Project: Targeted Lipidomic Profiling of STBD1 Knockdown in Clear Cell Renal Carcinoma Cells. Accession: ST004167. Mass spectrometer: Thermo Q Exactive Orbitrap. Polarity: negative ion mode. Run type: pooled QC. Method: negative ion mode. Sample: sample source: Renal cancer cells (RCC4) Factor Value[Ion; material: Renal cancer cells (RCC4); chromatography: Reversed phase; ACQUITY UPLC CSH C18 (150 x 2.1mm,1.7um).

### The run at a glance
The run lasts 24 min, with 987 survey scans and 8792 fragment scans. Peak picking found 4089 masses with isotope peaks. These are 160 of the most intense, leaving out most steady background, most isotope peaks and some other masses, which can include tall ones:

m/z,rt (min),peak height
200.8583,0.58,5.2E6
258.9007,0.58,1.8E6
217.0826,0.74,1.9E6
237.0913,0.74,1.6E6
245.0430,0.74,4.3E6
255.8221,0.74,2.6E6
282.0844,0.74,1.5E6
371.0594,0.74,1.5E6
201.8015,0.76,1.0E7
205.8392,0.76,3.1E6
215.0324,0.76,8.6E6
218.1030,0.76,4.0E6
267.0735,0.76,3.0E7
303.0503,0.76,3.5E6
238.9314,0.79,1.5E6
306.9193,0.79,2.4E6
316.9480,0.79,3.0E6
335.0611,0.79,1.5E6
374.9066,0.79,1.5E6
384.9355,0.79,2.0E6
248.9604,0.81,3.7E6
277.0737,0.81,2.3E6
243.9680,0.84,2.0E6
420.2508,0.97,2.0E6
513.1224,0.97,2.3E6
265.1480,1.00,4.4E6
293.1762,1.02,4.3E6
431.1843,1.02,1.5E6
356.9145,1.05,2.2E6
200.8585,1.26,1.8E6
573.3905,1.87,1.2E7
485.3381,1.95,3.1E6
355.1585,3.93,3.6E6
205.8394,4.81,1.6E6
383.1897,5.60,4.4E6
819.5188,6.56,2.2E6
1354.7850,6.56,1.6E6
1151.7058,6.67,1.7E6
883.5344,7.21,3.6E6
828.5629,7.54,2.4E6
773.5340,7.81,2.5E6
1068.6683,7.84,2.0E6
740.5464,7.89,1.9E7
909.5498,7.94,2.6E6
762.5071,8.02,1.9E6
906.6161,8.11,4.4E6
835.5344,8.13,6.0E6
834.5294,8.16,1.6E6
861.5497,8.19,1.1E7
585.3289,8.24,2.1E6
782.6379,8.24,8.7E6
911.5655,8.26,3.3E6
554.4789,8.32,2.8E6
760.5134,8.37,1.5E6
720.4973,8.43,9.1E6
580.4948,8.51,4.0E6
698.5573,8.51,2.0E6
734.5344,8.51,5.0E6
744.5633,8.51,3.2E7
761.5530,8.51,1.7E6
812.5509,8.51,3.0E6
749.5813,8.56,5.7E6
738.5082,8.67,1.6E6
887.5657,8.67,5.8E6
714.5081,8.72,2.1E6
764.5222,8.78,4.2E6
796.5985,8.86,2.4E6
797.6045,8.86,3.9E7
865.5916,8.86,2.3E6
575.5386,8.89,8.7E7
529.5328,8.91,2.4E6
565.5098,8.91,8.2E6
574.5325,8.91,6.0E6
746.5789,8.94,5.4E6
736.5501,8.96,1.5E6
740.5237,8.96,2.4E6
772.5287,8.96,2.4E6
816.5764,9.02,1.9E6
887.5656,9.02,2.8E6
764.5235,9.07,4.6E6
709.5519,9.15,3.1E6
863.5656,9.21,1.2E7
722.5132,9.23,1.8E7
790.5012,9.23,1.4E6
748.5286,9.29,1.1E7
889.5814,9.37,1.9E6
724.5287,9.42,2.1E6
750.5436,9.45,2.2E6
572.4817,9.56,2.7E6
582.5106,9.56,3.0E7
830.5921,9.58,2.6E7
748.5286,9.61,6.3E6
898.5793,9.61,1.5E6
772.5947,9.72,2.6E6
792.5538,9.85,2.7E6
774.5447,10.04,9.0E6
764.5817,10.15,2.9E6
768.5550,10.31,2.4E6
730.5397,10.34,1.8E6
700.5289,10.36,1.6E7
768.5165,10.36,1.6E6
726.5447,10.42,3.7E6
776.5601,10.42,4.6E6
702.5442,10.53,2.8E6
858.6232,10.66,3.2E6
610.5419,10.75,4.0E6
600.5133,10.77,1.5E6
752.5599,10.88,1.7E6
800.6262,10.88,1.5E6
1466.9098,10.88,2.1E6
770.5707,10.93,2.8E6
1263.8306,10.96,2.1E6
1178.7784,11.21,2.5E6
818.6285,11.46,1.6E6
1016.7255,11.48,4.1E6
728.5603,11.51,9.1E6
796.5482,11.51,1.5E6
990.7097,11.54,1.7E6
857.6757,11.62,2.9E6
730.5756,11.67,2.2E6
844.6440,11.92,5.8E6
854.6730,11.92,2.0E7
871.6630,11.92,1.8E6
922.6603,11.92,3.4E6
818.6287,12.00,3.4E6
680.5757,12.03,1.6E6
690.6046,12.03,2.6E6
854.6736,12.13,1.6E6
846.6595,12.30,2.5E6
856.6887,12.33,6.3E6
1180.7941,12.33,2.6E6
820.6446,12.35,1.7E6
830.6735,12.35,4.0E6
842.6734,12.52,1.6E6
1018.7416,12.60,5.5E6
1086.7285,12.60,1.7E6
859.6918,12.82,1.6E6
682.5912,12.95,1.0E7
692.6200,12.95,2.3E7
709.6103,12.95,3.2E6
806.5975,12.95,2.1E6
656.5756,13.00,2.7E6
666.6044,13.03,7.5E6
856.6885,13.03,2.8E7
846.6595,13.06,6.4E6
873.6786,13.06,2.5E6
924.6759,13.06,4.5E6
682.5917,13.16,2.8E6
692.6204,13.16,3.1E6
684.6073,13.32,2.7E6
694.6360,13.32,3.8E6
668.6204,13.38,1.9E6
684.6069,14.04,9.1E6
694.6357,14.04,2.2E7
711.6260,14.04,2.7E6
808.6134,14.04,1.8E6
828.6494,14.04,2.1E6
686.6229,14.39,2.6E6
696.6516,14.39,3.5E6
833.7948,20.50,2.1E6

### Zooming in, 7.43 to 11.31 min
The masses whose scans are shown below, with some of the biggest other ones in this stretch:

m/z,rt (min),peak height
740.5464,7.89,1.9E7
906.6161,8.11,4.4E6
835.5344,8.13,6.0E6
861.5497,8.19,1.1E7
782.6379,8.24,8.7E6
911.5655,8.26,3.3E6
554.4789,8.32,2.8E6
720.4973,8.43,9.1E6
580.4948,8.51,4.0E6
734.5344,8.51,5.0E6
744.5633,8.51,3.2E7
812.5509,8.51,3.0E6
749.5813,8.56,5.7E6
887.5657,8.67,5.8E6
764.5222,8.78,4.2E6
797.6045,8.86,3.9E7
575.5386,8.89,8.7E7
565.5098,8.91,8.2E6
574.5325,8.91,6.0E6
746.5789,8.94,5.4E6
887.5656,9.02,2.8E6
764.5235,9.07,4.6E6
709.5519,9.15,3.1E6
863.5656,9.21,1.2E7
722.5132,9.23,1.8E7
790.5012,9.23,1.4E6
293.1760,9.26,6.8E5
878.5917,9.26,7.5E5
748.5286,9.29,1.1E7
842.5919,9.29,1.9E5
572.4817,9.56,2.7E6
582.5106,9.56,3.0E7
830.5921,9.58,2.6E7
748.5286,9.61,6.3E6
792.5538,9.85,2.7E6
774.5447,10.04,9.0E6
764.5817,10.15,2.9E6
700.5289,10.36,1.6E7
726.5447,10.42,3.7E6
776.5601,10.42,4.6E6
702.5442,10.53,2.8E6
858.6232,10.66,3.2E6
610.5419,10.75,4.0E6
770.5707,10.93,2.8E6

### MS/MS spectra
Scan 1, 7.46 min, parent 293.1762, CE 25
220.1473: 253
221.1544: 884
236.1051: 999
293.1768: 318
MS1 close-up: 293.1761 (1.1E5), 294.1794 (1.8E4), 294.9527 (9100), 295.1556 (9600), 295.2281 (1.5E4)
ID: Likely formula C17H26O4 ([M-H]-, ion C17H25O4-).
Candidates for C17H26O4 [M-H]-, with the chance of each: CC(C)(C)C1=CC(O)(CCC(=O)O)C=C(C(C)(C)C)C1=O, p=37%; CCOC(=O)C1=CC(O)(C(C)(C)C)C(=O)C(C(C)(C)C)=C1, p=4%; (3,5-ditert-butyl-4-hydroxyphenyl) 3-hydroxypropanoate, CC(C)(C)c1cc(OC(=O)CCO)cc(C(C)(C)C)c1O, p=4%; other, p=55%
Fragment ions: 220.1473 C14H20O2-•; 221.1544 C14H21O2- loss of C3H4O2; 236.1051 C13H16O4-•; 293.1768 C17H25O4- precursor

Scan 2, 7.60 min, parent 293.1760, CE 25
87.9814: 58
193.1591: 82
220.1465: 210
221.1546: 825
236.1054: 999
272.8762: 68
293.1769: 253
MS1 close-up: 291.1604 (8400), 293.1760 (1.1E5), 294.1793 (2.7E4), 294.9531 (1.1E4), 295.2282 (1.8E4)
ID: Composition C17H25O4-; not identified further.
Fragment ions: 193.1591 C13H21O-; 220.1465 C14H20O2-•; 221.1546 C14H21O2- loss of C3H4O2; 236.1054 C13H16O4-•; 293.1769 C17H25O4- precursor

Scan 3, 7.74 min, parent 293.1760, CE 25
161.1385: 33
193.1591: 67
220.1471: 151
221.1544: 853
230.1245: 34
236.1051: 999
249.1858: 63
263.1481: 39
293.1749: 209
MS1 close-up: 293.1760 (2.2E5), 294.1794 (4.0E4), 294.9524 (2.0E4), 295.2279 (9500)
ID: Composition C17H25O4-; not identified further.
Fragment ions: 193.1591 C13H21O-; 220.1471 C14H20O2-•; 221.1544 C14H21O2- loss of C3H4O2; 236.1051 C13H16O4-•; 249.1858 C16H25O2- loss of CO2; 293.1749 C17H25O4- precursor

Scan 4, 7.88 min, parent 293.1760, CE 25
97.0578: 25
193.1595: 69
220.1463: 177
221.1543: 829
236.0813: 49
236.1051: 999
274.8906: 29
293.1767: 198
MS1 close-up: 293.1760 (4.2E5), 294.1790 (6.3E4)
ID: Composition C17H25O4-; not identified further.
Fragment ions: 193.1595 C13H21O-; 220.1463 C14H20O2-•; 221.1543 C14H21O2- loss of C3H4O2; 236.1051 C13H16O4-•; 293.1767 C17H25O4- precursor

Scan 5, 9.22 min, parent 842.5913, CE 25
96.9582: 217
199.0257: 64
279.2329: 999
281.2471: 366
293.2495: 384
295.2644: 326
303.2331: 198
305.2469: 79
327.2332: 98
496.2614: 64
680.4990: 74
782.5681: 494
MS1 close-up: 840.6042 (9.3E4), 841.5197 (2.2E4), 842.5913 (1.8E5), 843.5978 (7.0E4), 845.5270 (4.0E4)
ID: Lipid: PC 37:3 (C45H84NO8P, [M+HCOO]-).
Fragment ions: 199.0257 C8H7O6-; 279.2329 C18H31O2-; 293.2495 C19H33O2-; 295.2644 C19H35O2-; 303.2331 C20H31O2-; 327.2332 C22H31O2-; 782.5681 C44H81NO8P- loss of C2H4O2

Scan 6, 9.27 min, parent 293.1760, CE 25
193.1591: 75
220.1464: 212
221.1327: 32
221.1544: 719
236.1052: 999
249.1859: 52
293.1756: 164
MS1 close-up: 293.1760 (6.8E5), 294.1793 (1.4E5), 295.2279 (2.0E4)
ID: Likely formula C17H26O4 ([M-H]-, ion C17H25O4-).
Candidates for C17H26O4 [M-H]-, with the chance of each: CC(C)(C)C1=CC(O)(CCC(=O)O)C=C(C(C)(C)C)C1=O, p=37%; CCOC(=O)C1=CC(O)(C(C)(C)C)C(=O)C(C(C)(C)C)=C1, p=4%; (3,5-ditert-butyl-4-hydroxyphenyl) 3-hydroxypropanoate, CC(C)(C)c1cc(OC(=O)CCO)cc(C(C)(C)C)c1O, p=4%; other, p=55%
Fragment ions: 193.1591 C13H21O-; 220.1464 C14H20O2-•; 221.1544 C14H21O2- loss of C3H4O2; 236.1052 C13H16O4-•; 249.1859 C16H25O2- loss of CO2; 293.1756 C17H25O4- precursor

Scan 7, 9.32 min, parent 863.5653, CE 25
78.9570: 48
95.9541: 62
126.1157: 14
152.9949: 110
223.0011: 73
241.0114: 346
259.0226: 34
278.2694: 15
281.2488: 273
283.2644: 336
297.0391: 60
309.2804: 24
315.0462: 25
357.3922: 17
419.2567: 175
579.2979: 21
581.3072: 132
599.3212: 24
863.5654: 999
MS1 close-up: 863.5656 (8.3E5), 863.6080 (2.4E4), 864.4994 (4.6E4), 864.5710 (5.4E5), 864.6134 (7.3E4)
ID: Level 3: PI 18:0_18:1 | C45H85O13P | [M-H]-.
Fragment ions: 152.9949 C3H6O5P-; 223.0011 C6H8O7P-; 241.0114 C6H10O8P-; 259.0226 C6H12O9P-; 281.2488 C18H33O2-; 283.2644 C18H35O2-; 309.2804 C20H37O2-; 419.2567 C21H40O6P-; 599.3212 C27H52O12P-; 863.5654 C45H84O13P- precursor

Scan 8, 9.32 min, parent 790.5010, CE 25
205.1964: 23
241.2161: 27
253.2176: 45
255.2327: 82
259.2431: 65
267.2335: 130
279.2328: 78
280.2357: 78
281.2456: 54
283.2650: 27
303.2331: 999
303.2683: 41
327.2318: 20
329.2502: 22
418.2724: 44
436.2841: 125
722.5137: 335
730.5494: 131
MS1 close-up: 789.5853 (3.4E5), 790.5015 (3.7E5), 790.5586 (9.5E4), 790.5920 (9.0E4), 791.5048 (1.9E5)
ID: [M-H+HCOONa]- of PE O-36:5, C41H74NO7P. Another ion of the same compound would help confirm this.
Fragment ions: 253.2176 C16H29O2-; 255.2327 C16H31O2-; 259.2431 C19H31-; 267.2335 C17H31O2-; 279.2328 C18H31O2-; 281.2456 C16H34NaO2-; 303.2331 C20H31O2-; 303.2683 C21H35O-; 722.5137 C41H73NO7P- loss of CHNaO2

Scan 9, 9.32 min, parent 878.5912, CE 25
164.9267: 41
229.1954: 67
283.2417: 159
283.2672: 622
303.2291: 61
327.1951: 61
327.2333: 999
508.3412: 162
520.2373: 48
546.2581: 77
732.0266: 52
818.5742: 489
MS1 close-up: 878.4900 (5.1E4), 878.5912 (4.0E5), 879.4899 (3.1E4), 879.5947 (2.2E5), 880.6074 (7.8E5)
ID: Appears at about the same time as scan 5, and together they fit one molecule, C45H84NO8P, as [M+HCOO]- there and [M-H+CH3COONa]- here. Without that clue: Tentatively the lipid PC 40:6 (C48H84NO8P, [M+HCOO]-).

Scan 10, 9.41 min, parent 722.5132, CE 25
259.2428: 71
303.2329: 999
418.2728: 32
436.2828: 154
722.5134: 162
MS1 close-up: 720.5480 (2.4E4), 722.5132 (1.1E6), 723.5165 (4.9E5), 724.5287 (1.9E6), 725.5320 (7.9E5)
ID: Comes out with scan 8, and together they fit one molecule, C41H74NO7P, as [M-H+HCOONa]- there and [M-H]- here. That would make the ion C41H73NO7P-.
Fragment ions: 259.2428 C19H31-; 303.2329 C20H31O2-; 436.2828 C21H43NO6P-; 722.5134 C41H73NO7P- precursor

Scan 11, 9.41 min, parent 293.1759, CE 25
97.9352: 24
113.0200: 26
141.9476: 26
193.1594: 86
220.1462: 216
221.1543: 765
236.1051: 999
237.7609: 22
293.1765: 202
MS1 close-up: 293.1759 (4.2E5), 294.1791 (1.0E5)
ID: Composition C17H25O4-; not identified further.
Fragment ions: 193.1594 C13H21O-; 220.1462 C14H20O2-•; 221.1543 C14H21O2- loss of C3H4O2; 236.1051 C13H16O4-•; 293.1765 C17H25O4- precursor

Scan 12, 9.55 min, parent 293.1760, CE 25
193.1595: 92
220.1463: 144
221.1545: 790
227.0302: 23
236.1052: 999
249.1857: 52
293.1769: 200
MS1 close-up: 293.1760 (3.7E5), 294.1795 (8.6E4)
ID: Composition C17H25O4-; not identified further.
Fragment ions: 193.1595 C13H21O-; 220.1463 C14H20O2-•; 221.1545 C14H21O2- loss of C3H4O2; 236.1052 C13H16O4-•; 249.1857 C16H25O2- loss of CO2; 293.1769 C17H25O4- precursor

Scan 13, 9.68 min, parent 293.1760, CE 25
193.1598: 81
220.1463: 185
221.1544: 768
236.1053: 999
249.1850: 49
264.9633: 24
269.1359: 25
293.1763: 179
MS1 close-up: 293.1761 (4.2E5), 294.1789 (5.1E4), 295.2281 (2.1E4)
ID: Composition C17H25O4-; not identified further.
Fragment ions: 193.1598 C13H21O-; 220.1463 C14H20O2-•; 221.1544 C14H21O2- loss of C3H4O2; 236.1053 C13H16O4-•; 249.1850 C16H25O2- loss of CO2; 293.1763 C17H25O4- precursor

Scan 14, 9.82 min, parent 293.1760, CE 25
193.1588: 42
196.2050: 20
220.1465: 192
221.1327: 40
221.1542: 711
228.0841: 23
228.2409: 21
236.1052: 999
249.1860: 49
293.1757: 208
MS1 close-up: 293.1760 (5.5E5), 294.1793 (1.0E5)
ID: Composition C17H25O4-; not identified further.
Fragment ions: 193.1588 C13H21O-; 220.1465 C14H20O2-•; 221.1542 C14H21O2- loss of C3H4O2; 236.1052 C13H16O4-•; 249.1860 C16H25O2- loss of CO2; 293.1757 C17H25O4- precursor

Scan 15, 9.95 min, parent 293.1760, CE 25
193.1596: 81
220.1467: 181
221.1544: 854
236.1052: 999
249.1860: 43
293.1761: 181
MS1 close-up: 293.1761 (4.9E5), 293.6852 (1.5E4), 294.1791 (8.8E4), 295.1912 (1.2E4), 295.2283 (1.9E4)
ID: Composition C17H25O4-; not identified further.
Fragment ions: 193.1596 C13H21O-; 220.1467 C14H20O2-•; 221.1544 C14H21O2- loss of C3H4O2; 236.1052 C13H16O4-•; 249.1860 C16H25O2- loss of CO2; 293.1761 C17H25O4- precursor

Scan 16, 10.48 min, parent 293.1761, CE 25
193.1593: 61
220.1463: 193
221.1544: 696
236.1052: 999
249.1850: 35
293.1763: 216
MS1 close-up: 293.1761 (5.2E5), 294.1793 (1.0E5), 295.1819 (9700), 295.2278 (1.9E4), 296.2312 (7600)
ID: Composition C17H25O4-; not identified further.
Fragment ions: 193.1593 C13H21O-; 220.1463 C14H20O2-•; 221.1544 C14H21O2- loss of C3H4O2; 236.1052 C13H16O4-•; 293.1763 C17H25O4- precursor

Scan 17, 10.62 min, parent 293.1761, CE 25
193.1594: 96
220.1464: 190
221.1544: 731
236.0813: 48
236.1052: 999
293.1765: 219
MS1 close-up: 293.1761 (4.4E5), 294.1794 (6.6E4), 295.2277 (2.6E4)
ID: Composition C17H25O4-; not identified further.
Fragment ions: 193.1594 C13H21O-; 220.1464 C14H20O2-•; 221.1544 C14H21O2- loss of C3H4O2; 236.1052 C13H16O4-•; 293.1765 C17H25O4- precursor

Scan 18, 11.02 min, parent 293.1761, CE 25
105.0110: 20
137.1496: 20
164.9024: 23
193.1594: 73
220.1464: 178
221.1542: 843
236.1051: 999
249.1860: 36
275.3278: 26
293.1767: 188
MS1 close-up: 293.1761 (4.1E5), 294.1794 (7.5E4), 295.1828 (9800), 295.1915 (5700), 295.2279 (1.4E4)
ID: Composition C17H25O4-; not identified further.
Fragment ions: 193.1594 C13H21O-; 220.1464 C14H20O2-•; 221.1542 C14H21O2- loss of C3H4O2; 236.1051 C13H16O4-•; 293.1767 C17H25O4- precursor

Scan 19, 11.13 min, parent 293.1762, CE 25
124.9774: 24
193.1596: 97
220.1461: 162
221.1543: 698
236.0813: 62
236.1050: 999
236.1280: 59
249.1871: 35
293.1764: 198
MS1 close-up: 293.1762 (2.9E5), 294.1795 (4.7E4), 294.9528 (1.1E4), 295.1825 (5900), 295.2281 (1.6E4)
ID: Likely formula C17H26O4 ([M-H]-, ion C17H25O4-).
Candidates for C17H26O4 [M-H]-, with the chance of each: CC(C)(C)C1=CC(O)(CCC(=O)O)C=C(C(C)(C)C)C1=O, p=36%; CCOC(=O)C1=CC(O)(C(C)(C)C)C(=O)C(C(C)(C)C)=C1, p=4%; (3,5-ditert-butyl-4-hydroxyphenyl) 3-hydroxypropanoate, CC(C)(C)c1cc(OC(=O)CCO)cc(C(C)(C)C)c1O, p=4%; other, p=56%
Fragment ions: 193.1596 C13H21O-; 220.1461 C14H20O2-•; 221.1543 C14H21O2- loss of C3H4O2; 236.1050 C13H16O4-•; 293.1764 C17H25O4- precursor

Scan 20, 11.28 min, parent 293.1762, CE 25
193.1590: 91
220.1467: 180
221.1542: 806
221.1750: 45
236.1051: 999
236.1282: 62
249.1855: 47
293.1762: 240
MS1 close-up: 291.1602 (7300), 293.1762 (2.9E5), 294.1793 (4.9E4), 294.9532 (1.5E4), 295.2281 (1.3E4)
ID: Composition C17H25O4-; not identified further.
Fragment ions: 193.1590 C13H21O-; 220.1467 C14H20O2-•; 221.1542 C14H21O2- loss of C3H4O2; 236.1051 C13H16O4-•; 249.1855 C16H25O2- loss of CO2; 293.1762 C17H25O4- precursor

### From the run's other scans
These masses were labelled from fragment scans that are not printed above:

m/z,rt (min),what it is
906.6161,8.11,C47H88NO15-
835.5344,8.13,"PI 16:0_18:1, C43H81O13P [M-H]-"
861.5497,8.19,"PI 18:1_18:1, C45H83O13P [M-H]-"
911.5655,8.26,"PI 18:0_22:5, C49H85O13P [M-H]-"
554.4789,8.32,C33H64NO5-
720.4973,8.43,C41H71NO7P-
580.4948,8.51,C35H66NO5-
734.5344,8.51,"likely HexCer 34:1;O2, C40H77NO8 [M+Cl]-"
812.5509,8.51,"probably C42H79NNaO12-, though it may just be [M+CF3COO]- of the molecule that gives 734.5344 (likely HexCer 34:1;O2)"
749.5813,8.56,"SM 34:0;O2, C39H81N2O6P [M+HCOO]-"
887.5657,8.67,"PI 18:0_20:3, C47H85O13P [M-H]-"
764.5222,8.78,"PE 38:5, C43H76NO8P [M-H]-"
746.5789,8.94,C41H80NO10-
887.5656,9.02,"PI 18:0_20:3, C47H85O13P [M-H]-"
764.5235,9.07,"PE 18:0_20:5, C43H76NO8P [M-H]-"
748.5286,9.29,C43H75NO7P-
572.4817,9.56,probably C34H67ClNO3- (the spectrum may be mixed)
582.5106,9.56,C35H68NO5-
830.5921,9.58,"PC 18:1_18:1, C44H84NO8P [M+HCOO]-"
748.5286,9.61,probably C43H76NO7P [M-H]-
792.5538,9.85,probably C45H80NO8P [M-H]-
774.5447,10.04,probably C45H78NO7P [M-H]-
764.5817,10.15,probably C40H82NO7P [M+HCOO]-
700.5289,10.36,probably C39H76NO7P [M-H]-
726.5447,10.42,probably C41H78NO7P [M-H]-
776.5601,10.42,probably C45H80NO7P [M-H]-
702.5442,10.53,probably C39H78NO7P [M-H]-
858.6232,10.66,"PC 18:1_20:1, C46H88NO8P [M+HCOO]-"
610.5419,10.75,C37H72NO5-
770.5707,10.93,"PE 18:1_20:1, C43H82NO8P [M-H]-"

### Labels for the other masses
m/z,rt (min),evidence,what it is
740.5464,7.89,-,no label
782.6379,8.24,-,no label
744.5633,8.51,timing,probably [M+HCOO]- of the molecule that gives 734.5344 (likely HexCer 34:1;O2)
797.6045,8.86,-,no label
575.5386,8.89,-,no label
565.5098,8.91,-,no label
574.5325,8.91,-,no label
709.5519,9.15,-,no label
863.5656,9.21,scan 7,"PI 18:0_18:1, C45H85O13P [M-H]-"
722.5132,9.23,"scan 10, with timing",probably [M-H]- of the molecule that gives 790.5012 (likely PE O-36:5)
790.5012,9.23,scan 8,"likely PE O-36:5, C41H74NO7P [M-H+HCOONa]-"
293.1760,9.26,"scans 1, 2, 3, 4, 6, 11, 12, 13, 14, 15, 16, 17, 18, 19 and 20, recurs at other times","probably C17H26O4 [M-H]- (perhaps background, or a peak's tail)"
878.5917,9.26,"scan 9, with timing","tentatively PC 40:6, C48H84NO8P [M+HCOO]-, though it may just be [M-H+CH3COONa]- of the molecule that gives 842.5919 (PC 37:3)"
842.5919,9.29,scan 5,"PC 37:3, C45H84NO8P [M+HCOO]-"

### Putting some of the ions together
- At 8.51 min, 2 masses probably come from one molecule, likely HexCer 34:1;O2 (C40H77NO8): 734.5344 [M+Cl]- and 744.5633 [M+HCOO]-.
- At 9.23 min, 2 masses probably come from one molecule, likely PE O-36:5 (C41H74NO7P): 790.5012 [M-H+HCOONa]- and 722.5132 [M-H]-.